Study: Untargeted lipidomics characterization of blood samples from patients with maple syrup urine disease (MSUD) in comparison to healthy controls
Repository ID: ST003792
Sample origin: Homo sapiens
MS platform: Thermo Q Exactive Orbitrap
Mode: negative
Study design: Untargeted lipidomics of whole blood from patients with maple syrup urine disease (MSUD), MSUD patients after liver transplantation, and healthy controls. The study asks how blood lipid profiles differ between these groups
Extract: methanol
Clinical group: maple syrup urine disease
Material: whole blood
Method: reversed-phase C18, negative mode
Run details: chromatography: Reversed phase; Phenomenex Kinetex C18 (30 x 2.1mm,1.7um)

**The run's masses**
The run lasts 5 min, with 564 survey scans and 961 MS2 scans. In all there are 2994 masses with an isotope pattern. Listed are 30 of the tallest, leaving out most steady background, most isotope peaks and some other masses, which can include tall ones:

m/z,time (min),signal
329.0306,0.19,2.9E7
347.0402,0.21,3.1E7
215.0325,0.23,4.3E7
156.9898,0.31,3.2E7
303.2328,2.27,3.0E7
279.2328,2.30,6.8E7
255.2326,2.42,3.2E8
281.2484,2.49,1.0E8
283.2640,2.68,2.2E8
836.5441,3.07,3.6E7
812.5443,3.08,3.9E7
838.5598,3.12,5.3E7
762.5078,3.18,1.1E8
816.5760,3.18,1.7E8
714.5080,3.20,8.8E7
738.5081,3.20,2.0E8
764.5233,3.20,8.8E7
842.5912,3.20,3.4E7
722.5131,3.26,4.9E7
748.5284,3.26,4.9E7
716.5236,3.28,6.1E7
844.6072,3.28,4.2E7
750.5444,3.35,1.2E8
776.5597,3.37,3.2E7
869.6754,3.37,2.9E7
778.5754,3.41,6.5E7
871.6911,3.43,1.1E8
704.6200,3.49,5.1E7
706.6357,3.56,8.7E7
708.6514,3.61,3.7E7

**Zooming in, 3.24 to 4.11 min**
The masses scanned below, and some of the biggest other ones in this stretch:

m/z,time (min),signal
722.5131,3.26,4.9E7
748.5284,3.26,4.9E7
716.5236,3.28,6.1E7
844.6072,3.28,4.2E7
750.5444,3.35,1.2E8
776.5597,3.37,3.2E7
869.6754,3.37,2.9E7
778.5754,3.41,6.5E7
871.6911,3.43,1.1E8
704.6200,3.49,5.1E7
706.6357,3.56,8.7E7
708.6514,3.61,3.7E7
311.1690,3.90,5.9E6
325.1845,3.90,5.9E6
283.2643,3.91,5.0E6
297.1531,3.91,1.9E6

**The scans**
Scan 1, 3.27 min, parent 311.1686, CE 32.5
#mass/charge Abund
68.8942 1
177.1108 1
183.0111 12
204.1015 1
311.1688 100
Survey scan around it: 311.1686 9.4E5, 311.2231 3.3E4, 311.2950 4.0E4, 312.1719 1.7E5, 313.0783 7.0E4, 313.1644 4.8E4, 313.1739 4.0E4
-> Likely formula C17H28O3S ([M-H]-, ion C17H27O3S-). (p = 0.78).
Structure candidates for C17H28O3S [M-H]-, most likely first: C11-LAS, CCCCCCC(CCCC)c1ccc(S(=O)(=O)O)cc1, p=0.12; 4-undecan-3-ylbenzenesulfonic acid, CCCCCCCCC(CC)c1ccc(S(=O)(=O)O)cc1, p=0.07; 4-undecylbenzenesulfonic acid, CCCCCCCCCCCc1ccc(S(=O)(=O)O)cc1, p=0.04; other, p=0.77
Peak assignments: 311.1688 precursor; 183.0111 C8H7O3S- (C9H20 lost)

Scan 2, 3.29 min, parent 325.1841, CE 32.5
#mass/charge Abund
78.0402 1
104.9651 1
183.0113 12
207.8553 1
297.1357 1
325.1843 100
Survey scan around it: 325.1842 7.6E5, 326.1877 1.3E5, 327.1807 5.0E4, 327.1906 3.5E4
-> Best ion formula, uncertain: C18H29O3S-. (p = 0.51).
Peak assignments: 325.1843 precursor; 183.0113 C8H7O3S- (C10H22 lost); 104.9651 C2HO3S-

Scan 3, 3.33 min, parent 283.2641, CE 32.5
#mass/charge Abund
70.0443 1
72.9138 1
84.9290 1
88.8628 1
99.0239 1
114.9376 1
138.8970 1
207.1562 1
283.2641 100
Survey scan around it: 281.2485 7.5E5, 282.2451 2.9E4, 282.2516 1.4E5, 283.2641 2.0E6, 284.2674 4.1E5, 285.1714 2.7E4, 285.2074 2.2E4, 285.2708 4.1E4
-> Best ion formula, uncertain: C18H35O2-. May be an in-source fragment.

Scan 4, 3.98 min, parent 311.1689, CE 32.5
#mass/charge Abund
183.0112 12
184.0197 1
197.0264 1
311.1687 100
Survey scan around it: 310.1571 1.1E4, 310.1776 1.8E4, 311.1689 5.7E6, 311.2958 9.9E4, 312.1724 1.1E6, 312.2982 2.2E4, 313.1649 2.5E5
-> Likely formula C17H28O3S ([M-H]-, ion C17H27O3S-). (p = 0.99). Class: Benzene and substituted derivatives.
Structure candidates for C17H28O3S [M-H]-, most likely first: 4-undecan-3-ylbenzenesulfonic acid, CCCCCCCCC(CC)c1ccc(S(=O)(=O)O)cc1, p=0.13; 4-undecan-6-ylbenzenesulfonic acid, CCCCCC(CCCCC)c1ccc(S(=O)(=O)O)cc1, p=0.11; C11-LAS, CCCCCCC(CCCC)c1ccc(S(=O)(=O)O)cc1, p=0.07; 4-undecan-2-ylbenzenesulfonic acid, CCCCCCCCCC(C)c1ccc(S(=O)(=O)O)cc1, p=0.07; other, p=0.62
Peak assignments: 311.1687 precursor; 183.0112 C8H7O3S- (C9H20 lost)

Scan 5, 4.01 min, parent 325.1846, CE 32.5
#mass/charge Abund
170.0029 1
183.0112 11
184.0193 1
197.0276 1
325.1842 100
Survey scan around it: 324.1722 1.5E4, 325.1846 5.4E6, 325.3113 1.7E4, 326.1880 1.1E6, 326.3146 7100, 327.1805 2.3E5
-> Likely formula C18H30O3S ([M-H]-, ion C18H29O3S-). (p = 1.00). Class: Benzene and substituted derivatives.
Structure candidates for C18H30O3S [M-H]-, most likely first: 4-dodecan-3-ylbenzenesulfonic acid, CCCCCCCCCC(CC)c1ccc(S(=O)(=O)O)cc1, p=0.15; 4-dodecan-6-ylbenzenesulfonic acid, CCCCCCC(CCCCC)c1ccc(S(=O)(=O)O)cc1, p=0.12; 4-dodecan-2-ylbenzenesulfonic acid, CCCCCCCCCCC(C)c1ccc(S(=O)(=O)O)cc1, p=0.06; Dodecylbenzenesulfonic acid, CCCCCCCCCCCCc1ccc(S(=O)(=O)O)cc1, p=0.05; other, p=0.62
Peak assignments: 325.1842 precursor; 197.0276 C9H9O3S- (C9H20 lost); 183.0112 C8H7O3S- (C10H22 lost)

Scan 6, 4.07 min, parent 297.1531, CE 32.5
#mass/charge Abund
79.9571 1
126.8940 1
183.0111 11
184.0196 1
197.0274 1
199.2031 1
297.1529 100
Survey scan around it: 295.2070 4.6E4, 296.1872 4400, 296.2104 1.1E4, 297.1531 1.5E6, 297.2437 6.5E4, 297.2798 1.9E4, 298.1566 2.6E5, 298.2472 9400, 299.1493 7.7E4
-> Likely formula C16H26O3S ([M-H]-, ion C16H25O3S-). (p = 0.99). Class: Benzene and substituted derivatives.
Structure candidates for C16H26O3S [M-H]-, most likely first: 4-decan-3-ylbenzenesulfonic acid, CCCCCCCC(CC)c1ccc(S(=O)(=O)O)cc1, p=0.19; 4-decan-2-ylbenzenesulfonic acid, CCCCCCCCC(C)c1ccc(S(=O)(=O)O)cc1, p=0.07; 4-decylbenzenesulfonic acid, CCCCCCCCCCc1ccc(S(=O)(=O)O)cc1, p=0.05; 4-decan-5-ylbenzenesulfonic acid, CCCCCC(CCCC)c1ccc(S(=O)(=O)O)cc1, p=0.04; C10-LAS, CCCCCCC(CCC)c1ccc(S(=O)(=O)O)cc1, p=0.04; other, p=0.61
Peak assignments: 297.1529 precursor; 197.0274 C9H9O3S- (C7H16 lost); 183.0111 C8H7O3S- (C8H18 lost)

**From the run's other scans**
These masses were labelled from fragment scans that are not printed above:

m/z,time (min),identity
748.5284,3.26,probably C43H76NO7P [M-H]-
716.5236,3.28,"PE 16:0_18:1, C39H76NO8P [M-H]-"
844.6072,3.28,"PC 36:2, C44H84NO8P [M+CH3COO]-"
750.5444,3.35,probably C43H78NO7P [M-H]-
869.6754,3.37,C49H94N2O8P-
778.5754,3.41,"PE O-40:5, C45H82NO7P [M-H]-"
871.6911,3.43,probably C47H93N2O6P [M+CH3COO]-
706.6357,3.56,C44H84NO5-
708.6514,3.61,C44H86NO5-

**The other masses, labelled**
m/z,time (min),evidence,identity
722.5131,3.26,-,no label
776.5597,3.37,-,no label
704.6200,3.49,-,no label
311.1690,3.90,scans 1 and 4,probably C17H28O3S [M-H]-
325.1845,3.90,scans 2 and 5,probably C18H30O3S [M-H]-
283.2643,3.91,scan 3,tentatively C18H35O2-
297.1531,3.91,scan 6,probably C16H26O3S [M-H]-